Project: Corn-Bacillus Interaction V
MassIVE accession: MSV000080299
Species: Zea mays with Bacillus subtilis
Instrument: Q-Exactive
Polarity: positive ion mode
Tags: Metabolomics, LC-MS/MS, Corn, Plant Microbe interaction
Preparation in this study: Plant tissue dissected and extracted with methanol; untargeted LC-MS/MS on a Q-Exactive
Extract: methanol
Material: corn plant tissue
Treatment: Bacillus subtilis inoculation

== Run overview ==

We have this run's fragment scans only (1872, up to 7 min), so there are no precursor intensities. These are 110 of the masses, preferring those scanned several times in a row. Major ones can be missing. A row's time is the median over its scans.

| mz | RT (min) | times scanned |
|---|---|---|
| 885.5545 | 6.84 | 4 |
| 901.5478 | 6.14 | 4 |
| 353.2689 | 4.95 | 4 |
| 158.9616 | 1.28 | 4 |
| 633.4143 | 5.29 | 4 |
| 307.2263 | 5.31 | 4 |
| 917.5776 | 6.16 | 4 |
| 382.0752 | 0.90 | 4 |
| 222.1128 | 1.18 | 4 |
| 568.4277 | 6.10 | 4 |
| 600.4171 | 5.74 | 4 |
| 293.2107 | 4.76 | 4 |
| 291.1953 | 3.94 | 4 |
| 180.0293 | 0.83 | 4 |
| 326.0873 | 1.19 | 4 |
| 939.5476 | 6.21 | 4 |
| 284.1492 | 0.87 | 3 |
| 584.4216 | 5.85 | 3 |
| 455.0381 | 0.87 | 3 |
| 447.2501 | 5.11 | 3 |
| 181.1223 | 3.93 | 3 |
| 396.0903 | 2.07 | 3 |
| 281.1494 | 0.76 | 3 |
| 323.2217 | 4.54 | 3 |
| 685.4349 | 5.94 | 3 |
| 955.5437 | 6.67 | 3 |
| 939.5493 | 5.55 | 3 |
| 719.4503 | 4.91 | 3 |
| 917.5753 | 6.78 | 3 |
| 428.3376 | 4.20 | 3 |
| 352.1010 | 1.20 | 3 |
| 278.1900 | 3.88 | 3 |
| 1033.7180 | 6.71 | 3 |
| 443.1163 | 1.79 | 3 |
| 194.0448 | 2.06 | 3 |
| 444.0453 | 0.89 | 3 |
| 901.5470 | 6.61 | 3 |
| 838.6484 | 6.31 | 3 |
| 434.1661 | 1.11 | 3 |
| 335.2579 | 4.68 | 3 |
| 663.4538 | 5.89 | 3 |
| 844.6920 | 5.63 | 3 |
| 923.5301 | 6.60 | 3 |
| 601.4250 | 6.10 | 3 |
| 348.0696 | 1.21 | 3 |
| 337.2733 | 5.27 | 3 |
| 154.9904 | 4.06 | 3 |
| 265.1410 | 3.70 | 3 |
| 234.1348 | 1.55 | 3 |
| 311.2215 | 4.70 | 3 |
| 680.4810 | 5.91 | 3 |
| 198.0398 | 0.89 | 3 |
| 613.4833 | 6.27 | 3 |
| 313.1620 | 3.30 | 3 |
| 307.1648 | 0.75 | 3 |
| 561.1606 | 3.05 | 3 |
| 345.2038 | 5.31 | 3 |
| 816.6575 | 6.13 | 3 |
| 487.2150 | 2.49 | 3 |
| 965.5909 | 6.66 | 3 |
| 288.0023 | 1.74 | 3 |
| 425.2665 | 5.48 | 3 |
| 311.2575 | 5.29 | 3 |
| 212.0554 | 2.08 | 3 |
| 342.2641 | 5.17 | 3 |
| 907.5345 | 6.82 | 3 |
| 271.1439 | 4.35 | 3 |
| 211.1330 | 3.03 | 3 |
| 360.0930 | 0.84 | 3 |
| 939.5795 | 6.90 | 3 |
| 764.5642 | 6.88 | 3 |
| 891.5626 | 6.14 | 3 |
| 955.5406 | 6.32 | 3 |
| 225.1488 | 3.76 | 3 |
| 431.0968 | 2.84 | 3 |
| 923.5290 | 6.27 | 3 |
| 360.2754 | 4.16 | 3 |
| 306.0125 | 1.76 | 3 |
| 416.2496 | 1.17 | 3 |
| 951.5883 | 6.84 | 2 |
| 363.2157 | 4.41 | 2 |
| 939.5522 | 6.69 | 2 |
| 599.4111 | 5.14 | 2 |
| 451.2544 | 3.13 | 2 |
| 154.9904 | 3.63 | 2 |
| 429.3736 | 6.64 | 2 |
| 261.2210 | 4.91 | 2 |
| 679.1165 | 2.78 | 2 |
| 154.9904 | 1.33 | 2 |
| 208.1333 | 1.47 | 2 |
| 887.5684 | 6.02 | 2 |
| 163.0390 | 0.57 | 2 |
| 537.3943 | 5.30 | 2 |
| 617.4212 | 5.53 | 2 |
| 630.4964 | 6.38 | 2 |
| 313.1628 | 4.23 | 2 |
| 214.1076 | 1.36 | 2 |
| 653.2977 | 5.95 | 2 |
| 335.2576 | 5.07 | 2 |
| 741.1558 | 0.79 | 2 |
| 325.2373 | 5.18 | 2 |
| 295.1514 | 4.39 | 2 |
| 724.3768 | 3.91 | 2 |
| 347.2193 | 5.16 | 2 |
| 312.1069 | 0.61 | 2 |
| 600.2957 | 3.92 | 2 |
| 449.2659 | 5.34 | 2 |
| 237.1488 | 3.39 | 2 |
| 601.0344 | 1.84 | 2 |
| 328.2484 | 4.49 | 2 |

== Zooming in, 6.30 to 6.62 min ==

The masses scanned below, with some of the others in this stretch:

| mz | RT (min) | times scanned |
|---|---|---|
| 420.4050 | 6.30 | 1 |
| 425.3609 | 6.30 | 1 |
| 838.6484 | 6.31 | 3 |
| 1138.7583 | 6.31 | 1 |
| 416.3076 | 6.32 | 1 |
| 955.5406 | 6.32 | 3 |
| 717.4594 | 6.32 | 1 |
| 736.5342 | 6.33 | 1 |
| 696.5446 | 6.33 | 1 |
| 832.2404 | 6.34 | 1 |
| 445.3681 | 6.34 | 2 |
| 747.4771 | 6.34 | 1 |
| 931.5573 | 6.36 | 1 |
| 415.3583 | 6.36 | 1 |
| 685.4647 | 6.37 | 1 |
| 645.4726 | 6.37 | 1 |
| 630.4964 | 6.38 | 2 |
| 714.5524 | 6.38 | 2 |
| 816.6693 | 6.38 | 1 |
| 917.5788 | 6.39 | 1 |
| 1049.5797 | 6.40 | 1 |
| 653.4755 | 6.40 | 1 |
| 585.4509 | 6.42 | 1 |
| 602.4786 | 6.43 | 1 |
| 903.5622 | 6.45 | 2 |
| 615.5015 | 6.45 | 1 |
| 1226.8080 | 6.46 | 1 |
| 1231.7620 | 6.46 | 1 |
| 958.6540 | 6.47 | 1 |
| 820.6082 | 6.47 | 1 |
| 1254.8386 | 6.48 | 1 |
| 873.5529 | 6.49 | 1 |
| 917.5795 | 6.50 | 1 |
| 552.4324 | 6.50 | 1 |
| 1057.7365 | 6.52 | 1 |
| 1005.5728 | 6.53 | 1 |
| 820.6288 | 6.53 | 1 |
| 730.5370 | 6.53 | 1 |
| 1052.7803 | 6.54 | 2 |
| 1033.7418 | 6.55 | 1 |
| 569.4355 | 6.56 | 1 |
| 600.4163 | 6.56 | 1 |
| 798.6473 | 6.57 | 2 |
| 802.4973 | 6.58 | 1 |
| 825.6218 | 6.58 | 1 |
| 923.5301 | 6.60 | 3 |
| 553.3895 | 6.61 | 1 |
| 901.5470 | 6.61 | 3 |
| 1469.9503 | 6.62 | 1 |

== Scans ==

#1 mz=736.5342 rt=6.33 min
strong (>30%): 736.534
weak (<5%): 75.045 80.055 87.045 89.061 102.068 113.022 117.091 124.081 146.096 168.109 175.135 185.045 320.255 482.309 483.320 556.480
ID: Tentatively the lipid HexCer 34:2;O3 (C40H75NO9, [M+Na]+). Estimated probability 0.78.
Fragment ions: m/z 736.534 C40H75NNaO9+ precursor; m/z 483.320 C26H45NO7+•; m/z 320.255 C18H35NNaO2+; m/z 185.045 C8H9O5+; m/z 175.135 C12H17N+•; m/z 146.096 C10H12N+; m/z 117.091 C6H13O2+; m/z 87.045 C4H7O2+; m/z 75.045 C3H7O2+

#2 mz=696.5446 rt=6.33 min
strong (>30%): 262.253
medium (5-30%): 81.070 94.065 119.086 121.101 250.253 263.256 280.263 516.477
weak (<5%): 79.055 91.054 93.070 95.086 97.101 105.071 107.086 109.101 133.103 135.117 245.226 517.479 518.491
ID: Tentatively the lipid HexCer 34:3;O2 (C40H73NO8, [M+H]+). Estimated probability 0.55.
Fragment ions: m/z 518.491 C34H64NO2+; m/z 516.477 C34H62NO2+; m/z 280.263 C18H34NO+; m/z 262.253 C18H32N+; m/z 250.253 C17H32N+; m/z 121.101 C9H13+; m/z 119.086 C9H11+; m/z 107.086 C8H11+; m/z 95.086 C7H11+; m/z 94.065 C6H8N+; m/z 93.070 C7H9+; m/z 81.070 C6H9+

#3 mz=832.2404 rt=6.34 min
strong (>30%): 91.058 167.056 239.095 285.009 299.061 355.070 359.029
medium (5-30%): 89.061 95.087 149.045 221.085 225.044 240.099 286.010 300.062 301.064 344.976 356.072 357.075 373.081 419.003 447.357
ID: Reads as siloxane background ion. Estimated probability 0.95.

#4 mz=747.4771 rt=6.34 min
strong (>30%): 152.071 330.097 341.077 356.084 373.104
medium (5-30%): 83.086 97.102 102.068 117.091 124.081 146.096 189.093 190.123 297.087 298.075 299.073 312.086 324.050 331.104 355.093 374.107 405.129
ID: Fragments with one fitting formula: 152.071 C8H10NO2+, 83.086 C6H11+.

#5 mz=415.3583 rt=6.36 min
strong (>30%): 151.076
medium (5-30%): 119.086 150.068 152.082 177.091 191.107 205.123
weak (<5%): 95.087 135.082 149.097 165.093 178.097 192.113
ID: Best ion formula, uncertain: C28H47O2+. Estimated probability 0.87. Class: Prenol lipids.
Ranked candidates for C28H46O2 [M+H]+: 28% CC(C)=CCCC(C)CCCC(C)CCCC1(C)CCc2cc(O)c(C)c(C)c2O1; 13% CC(C)=CCCC(C)CCCC(C)CCCC1(C)CCc2c(C)c(O)cc(C)c2O1; 59% none of these
Fragment ions: m/z 205.123 C13H17O2+; m/z 191.107 C12H15O2+; m/z 177.091 C11H13O2+; m/z 151.076 C9H11O2+; m/z 119.086 C9H11+

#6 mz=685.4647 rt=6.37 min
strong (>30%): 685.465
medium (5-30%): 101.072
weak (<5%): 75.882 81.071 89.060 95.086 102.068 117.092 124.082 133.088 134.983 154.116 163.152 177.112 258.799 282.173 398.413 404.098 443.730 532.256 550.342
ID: Fragments with one fitting formula: 95.086 C7H11+, 89.060 C4H9O2+, 81.071 C6H9+. Possible markers: 89.060 (polyethylene glycol unit).

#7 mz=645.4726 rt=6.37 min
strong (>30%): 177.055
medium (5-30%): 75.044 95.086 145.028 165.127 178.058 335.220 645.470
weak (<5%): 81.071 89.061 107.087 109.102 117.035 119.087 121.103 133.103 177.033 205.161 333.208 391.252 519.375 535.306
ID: Best ion formula, uncertain: C39H65O7+. This scan alone may not settle the call. Estimated probability 0.85.
Ranked candidates: 22% COc1cc(C=CC(=O)OCCCCCCCCCCCCCCCCCCCCCCCCCC(=O)OCC(O)CO)ccc1O as [M+H-H2O]+; 9% COc1cc(C=CC(=O)OCC2COC(=O)CCCCCCCCCCCCCCCCCCCCCCCCCO2)ccc1O as [M+H]+ (in silico); 69% none of these
Fragment ions: m/z 645.470 C39H65O7+ precursor; m/z 177.055 C10H9O3+; m/z 165.127 C11H17O+; m/z 145.028 C9H5O2+; m/z 95.086 C7H11+; m/z 75.044 C3H7O2+

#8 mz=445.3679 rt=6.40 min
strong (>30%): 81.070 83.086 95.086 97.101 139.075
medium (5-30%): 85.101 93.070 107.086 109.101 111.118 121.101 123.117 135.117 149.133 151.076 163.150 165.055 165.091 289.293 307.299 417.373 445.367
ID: The ion is C29H49O3+. Estimated probability 0.98.
Ranked candidates for C29H48O3 [M+H]+: 8% Cc1c(C)c2c(c(C=O)c1O)CCC(C)(CCCC(C)CCCC(C)CCCC(C)C)O2; 4% CC(=CCC1=C(C)C(=O)C2(C)OC2(C)C1=O)CCCC(C)CCCC(C)CCCC(C)C; 88% none of these
Fragment ions: m/z 445.367 C29H49O3+ precursor; m/z 417.373 C28H49O2+ (loss of CO); m/z 307.299 C21H39O+; m/z 165.091 C10H13O2+; m/z 165.055 C9H9O3+; m/z 151.076 C9H11O2+; m/z 149.133 C11H17+; m/z 139.075 C8H11O2+; m/z 135.117 C10H15+; m/z 123.117 C9H15+; m/z 121.101 C9H13+; m/z 109.101 C8H13+; m/z 107.086 C8H11+; m/z 97.101 C7H13+; m/z 95.086 C7H11+; m/z 93.070 C7H9+; m/z 85.101 C6H13+; m/z 83.086 C6H11+; m/z 81.070 C6H9+

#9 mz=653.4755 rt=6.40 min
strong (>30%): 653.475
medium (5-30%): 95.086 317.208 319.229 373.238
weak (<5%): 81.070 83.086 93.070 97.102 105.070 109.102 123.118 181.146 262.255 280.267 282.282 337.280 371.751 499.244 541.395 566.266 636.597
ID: Best ion formula, uncertain: C39H66NaO6+. This scan alone may not settle the call.

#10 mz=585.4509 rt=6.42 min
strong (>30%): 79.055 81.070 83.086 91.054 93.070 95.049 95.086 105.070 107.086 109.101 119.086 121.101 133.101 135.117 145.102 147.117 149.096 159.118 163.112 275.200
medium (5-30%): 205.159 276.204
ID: Best ion formula, uncertain: C37H61O5+.
Fragment ions: m/z 275.200 C18H27O2+; m/z 205.159 C14H21O+; m/z 163.112 C11H15O+; m/z 159.118 C12H15+; m/z 149.096 C10H13O+; m/z 147.117 C11H15+; m/z 145.102 C11H13+; m/z 135.117 C10H15+; m/z 133.101 C10H13+; m/z 121.101 C9H13+; m/z 119.086 C9H11+; m/z 109.101 C8H13+; m/z 107.086 C8H11+; m/z 105.070 C8H9+; m/z 95.086 C7H11+; m/z 95.049 C6H7O+; m/z 93.070 C7H9+; m/z 91.054 C7H7+; m/z 83.086 C6H11+; m/z 81.070 C6H9+; m/z 79.055 C6H7+

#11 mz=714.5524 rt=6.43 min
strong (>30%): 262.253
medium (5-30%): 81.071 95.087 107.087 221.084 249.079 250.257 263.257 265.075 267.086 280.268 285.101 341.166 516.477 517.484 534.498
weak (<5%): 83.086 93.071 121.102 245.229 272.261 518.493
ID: Comes out with scan 1, and together they fit one molecule, C40H75NO9, as [M+Na]+ there and [M+H]+ here. Tentatively the lipid HexCer 34:2;O3 (C40H75NO9, [M+H]+). This scan alone may not settle the call. Estimated probability 0.91.
Fragment ions: m/z 517.484 C31H65O5+; m/z 516.477 C34H62NO2+; m/z 267.086 C13H15O6+; m/z 262.253 C18H32N+; m/z 121.102 C9H13+; m/z 95.087 C7H11+; m/z 93.071 C7H9+; m/z 81.071 C6H9+

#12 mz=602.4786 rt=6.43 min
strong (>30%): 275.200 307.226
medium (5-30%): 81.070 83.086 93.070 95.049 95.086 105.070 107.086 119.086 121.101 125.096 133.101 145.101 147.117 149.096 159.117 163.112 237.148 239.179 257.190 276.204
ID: Best ion formula, uncertain: C37H64NO5+. Estimated probability 0.56.
Fragment ions: m/z 307.226 C19H31O3+; m/z 275.200 C18H27O2+; m/z 257.190 C18H25O+; m/z 239.179 C18H23+; m/z 237.148 C14H21O3+; m/z 163.112 C11H15O+; m/z 159.117 C12H15+; m/z 149.096 C10H13O+; m/z 147.117 C11H15+; m/z 145.101 C11H13+; m/z 133.101 C10H13+; m/z 125.096 C8H13O+; m/z 121.101 C9H13+; m/z 119.086 C9H11+; m/z 107.086 C8H11+; m/z 105.070 C8H9+; m/z 95.086 C7H11+; m/z 95.049 C6H7O+; m/z 93.070 C7H9+; m/z 83.086 C6H11+; m/z 81.070 C6H9+

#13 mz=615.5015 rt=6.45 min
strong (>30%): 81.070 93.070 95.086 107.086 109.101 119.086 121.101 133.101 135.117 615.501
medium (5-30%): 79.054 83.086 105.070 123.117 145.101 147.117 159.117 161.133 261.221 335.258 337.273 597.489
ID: The ion is C39H67O5+. Estimated probability 0.99. Class: Glycerolipids.
Fragment ions: m/z 615.501 C39H67O5+ precursor; m/z 597.489 C39H65O4+ (loss of H2O); m/z 337.273 C21H37O3+; m/z 335.258 C21H35O3+; m/z 261.221 C18H29O+; m/z 161.133 C12H17+; m/z 159.117 C12H15+; m/z 147.117 C11H15+; m/z 145.101 C11H13+; m/z 135.117 C10H15+; m/z 133.101 C10H13+; m/z 123.117 C9H15+; m/z 121.101 C9H13+; m/z 119.086 C9H11+; m/z 109.101 C8H13+; m/z 107.086 C8H11+; m/z 105.070 C8H9+; m/z 95.086 C7H11+; m/z 93.070 C7H9+; m/z 83.086 C6H11+; m/z 81.070 C6H9+; m/z 79.054 C6H7+

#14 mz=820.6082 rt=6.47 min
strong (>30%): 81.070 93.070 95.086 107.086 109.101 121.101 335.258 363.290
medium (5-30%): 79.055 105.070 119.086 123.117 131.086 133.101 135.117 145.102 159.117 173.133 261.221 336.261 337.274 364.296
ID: Fragments with one fitting formula: 173.133 C13H17+, 159.117 C12H15+, 145.102 C11H13+, 135.117 C10H15+, 133.101 C10H13+, 131.086 C10H11+, 123.117 C9H15+, 121.101 C9H13+, 119.086 C9H11+, 109.101 C8H13+, 107.086 C8H11+, 105.070 C8H9+, 95.086 C7H11+, 93.070 C7H9+, 81.070 C6H9+, 79.055 C6H7+.

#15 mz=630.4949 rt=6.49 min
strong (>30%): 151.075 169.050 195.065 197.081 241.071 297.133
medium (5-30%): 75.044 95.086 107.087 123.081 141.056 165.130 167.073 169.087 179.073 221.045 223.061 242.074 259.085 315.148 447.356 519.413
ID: Likely formula C35H64O8 ([M+NH4]+, ion C35H68NO8+). Estimated probability 0.79.
Fragment ions: m/z 297.133 C15H21O6+; m/z 241.071 C11H13O6+; m/z 223.061 C11H11O5+; m/z 221.045 C11H9O5+; m/z 197.081 C10H13O4+; m/z 195.065 C10H11O4+; m/z 169.087 C9H13O3+; m/z 169.050 C8H9O4+; m/z 151.075 C9H11O2+; m/z 123.081 C8H11O+; m/z 95.086 C7H11+; m/z 75.044 C3H7O2+

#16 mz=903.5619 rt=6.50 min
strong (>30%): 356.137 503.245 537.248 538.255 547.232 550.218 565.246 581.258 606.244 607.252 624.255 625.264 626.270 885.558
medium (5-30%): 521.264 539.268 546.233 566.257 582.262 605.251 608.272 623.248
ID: Best ion formula, uncertain: C55H75N4O7+. Estimated probability 0.58. Class: Tetrapyrroles and derivatives.
Fragment ions: m/z 885.558 C55H73N4O6+ (loss of H2O); m/z 625.264 C35H37N4O7+; m/z 624.255 C35H36N4O7+•; m/z 623.248 C35H35N4O7+; m/z 608.272 C36H38N3O6+; m/z 607.252 C35H35N4O6+; m/z 606.244 C35H34N4O6+•; m/z 605.251 C38H37O7+; m/z 582.262 C34H36N3O6+; m/z 566.257 C35H36NO6+; m/z 565.246 C33H33N4O5+; m/z 550.218 C32H30N4O5+•; m/z 538.255 C29H36N3O7+; m/z 537.248 C32H33N4O4+; m/z 521.264 C30H37N2O6+; m/z 356.137 C19H20N2O5+•

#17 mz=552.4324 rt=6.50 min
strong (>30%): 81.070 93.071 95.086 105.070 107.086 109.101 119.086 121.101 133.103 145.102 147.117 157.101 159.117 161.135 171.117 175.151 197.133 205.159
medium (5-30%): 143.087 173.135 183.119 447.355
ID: Fragments with one fitting formula: 171.117 C13H15+, 159.117 C12H15+, 157.101 C12H13+, 147.117 C11H15+, 145.102 C11H13+, 121.101 C9H13+, 119.086 C9H11+, 109.101 C8H13+, 107.086 C8H11+, 105.070 C8H9+, 95.086 C7H11+, 93.071 C7H9+, 81.070 C6H9+.

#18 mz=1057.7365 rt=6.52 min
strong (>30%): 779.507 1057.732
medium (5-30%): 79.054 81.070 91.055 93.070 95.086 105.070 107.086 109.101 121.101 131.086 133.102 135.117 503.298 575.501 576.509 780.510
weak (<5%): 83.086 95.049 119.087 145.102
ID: Fragments with one fitting formula: 145.102 C11H13+, 135.117 C10H15+, 133.102 C10H13+, 131.086 C10H11+, 121.101 C9H13+, 109.101 C8H13+, 107.086 C8H11+, 105.070 C8H9+, 95.086 C7H11+, 95.049 C6H7O+, 93.070 C7H9+, 91.055 C7H7+, 83.086 C6H11+, 81.070 C6H9+, 79.054 C6H7+. Possible markers: 91.055 (benzyl or tropylium).

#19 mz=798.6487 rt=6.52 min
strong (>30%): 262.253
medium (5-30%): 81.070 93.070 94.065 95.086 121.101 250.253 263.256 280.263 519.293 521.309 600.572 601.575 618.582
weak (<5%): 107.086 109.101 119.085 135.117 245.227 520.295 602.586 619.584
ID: Tentatively the lipid HexCer 40:2;O3 (C46H87NO9, [M+H]+). Estimated probability 0.51.
Fragment ions: m/z 618.582 C40H76NO3+; m/z 601.575 C37H77O5+; m/z 600.572 C40H74NO2+; m/z 280.263 C18H34NO+; m/z 262.253 C18H32N+; m/z 250.253 C17H32N+; m/z 121.101 C9H13+; m/z 107.086 C8H11+; m/z 95.086 C7H11+; m/z 94.065 C6H8N+; m/z 93.070 C7H9+; m/z 81.070 C6H9+

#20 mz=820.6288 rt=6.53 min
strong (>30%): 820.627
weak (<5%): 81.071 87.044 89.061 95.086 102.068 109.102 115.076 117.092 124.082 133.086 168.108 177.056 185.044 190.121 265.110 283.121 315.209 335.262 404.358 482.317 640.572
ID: Elutes with scan 19, and the two masses fit one molecule, C46H87NO9, as [M+H]+ there and [M+Na]+ here. So this ion is probably C46H87NNaO9+.
Fragment ions: m/z 820.627 C46H87NNaO9+ precursor; m/z 335.262 C24H33N+•; m/z 283.121 C17H17NO3+•; m/z 265.110 C17H15NO2+•; m/z 190.121 C10H17NNaO+; m/z 185.044 C8H9O5+; m/z 177.056 C13H7N+•; m/z 115.076 C6H11O2+; m/z 95.086 C7H11+; m/z 87.044 C4H7O2+; m/z 81.071 C6H9+

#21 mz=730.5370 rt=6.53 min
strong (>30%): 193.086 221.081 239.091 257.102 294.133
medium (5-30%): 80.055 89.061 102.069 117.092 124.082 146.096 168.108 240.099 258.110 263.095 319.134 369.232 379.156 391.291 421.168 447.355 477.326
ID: Tentatively PE-NMe(16:1(9Z)/18:1(11Z)), CCCCCCC=CCCCCCCCCCC(=O)OC(COC(=O)CCCCCCCC=CCCCCCC)COP(=O)(O)OCCNC or a related isomer (C40H76NO8P, [M+H]+). Estimated probability 0.51. Class: Glycerophospholipids. This scan alone may not settle the call.
Fragment ions: m/z 294.133 C15H20NO5+; m/z 258.110 C8H21NO6P+; m/z 240.099 C8H19NO5P+; m/z 239.091 C12H15O5+; m/z 221.081 C12H13O4+; m/z 193.086 C11H13O3+; m/z 146.096 C10H12N+

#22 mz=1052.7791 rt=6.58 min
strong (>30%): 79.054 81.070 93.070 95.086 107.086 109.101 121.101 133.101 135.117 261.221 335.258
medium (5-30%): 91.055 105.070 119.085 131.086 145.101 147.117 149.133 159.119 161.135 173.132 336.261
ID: Fragments with one fitting formula: 173.132 C13H17+, 149.133 C11H17+, 147.117 C11H15+, 145.101 C11H13+, 135.117 C10H15+, 133.101 C10H13+, 131.086 C10H11+, 121.101 C9H13+, 119.085 C9H11+, 109.101 C8H13+, 107.086 C8H11+, 105.070 C8H9+, 95.086 C7H11+, 93.070 C7H9+, 91.055 C7H7+, 81.070 C6H9+, 79.054 C6H7+. Possible markers: 91.055 (benzyl or tropylium).

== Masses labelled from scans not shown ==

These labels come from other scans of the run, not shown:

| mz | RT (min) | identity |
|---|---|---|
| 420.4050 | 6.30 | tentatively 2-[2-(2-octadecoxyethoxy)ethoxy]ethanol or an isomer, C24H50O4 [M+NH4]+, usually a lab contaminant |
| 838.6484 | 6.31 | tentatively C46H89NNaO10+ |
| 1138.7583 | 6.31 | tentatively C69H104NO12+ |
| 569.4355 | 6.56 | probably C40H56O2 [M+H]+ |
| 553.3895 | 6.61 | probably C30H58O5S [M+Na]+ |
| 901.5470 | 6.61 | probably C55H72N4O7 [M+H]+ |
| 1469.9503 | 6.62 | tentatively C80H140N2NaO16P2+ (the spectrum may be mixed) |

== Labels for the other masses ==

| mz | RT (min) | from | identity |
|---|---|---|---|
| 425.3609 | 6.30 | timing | probably [M+Na]+ of the molecule that gives 420.4050 (tentatively 2-[2-(2-octadecoxyethoxy)ethoxy]ethanol or an isomer), usually a lab contaminant |
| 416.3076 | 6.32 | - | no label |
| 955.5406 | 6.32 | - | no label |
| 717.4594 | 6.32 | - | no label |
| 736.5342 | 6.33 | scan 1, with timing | probably [M+Na]+ of the molecule that gives 714.5524 (tentatively HexCer 34:2;O3) |
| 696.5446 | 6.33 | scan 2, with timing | tentatively HexCer 34:3;O2, C40H73NO8 [M+H]+, though it may just be [M+H-H2O]+ of the molecule that gives 714.5524 (tentatively HexCer 34:2;O3) |
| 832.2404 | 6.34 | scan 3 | probably a siloxane background ion |
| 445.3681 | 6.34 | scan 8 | C29H49O3+ |
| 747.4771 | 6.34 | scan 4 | no label |
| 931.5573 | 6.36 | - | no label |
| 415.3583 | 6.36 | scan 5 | tentatively C28H47O2+ |
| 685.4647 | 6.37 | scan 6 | no label |
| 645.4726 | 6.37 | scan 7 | tentatively C39H65O7+ |
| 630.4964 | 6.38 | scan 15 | probably C35H64O8 [M+NH4]+ |
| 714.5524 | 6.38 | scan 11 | tentatively HexCer 34:2;O3, C40H75NO9 [M+H]+ |
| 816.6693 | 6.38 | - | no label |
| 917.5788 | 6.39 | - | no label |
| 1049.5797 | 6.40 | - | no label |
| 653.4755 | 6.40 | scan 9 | tentatively C39H66NaO6+ |
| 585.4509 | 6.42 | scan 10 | tentatively C37H61O5+ |
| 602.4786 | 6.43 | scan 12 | tentatively C37H64NO5+ |
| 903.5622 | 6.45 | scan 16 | tentatively C55H75N4O7+ |
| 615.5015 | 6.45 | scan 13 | C39H67O5+ |
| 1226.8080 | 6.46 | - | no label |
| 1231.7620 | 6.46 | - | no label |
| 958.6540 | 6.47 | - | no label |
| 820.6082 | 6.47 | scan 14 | no label |
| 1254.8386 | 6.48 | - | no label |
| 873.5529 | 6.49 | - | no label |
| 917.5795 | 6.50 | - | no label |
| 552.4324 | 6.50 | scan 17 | no label |
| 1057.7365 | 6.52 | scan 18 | no label |
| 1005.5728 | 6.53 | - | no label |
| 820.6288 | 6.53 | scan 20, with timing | probably [M+Na]+ of the molecule that gives 798.6473 (tentatively HexCer 40:2;O3) |
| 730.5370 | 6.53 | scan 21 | tentatively PE-NMe(16:1(9Z)/18:1(11Z)) or an isomer, C40H76NO8P [M+H]+ |
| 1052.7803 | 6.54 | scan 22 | no label |
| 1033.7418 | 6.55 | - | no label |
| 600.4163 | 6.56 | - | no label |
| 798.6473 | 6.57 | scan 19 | tentatively HexCer 40:2;O3, C46H87NO9 [M+H]+ |
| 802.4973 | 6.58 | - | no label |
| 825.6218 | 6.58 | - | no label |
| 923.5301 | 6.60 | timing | probably [M+Na]+ of the molecule that gives 901.5470 (C55H72N4O7) |

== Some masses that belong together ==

- At 6.30 min, 2 masses probably come from one molecule, tentatively 2-[2-(2-octadecoxyethoxy)ethoxy]ethanol or an isomer (C24H50O4), usually a lab contaminant: 420.4050 [M+NH4]+ and 425.3609 [M+Na]+.
- At 6.38 min, 2 masses probably come from one molecule, tentatively HexCer 34:2;O3 (C40H75NO9): 714.5524 [M+H]+ and 736.5342 [M+Na]+.
- At 6.57 min, 2 masses probably come from one molecule, tentatively HexCer 40:2;O3 (C46H87NO9): 798.6473 [M+H]+ and 820.6288 [M+Na]+.
- At 6.61 min, 2 masses probably come from one molecule, C55H72N4O7: 901.5470 [M+H]+ and 923.5301 [M+Na]+.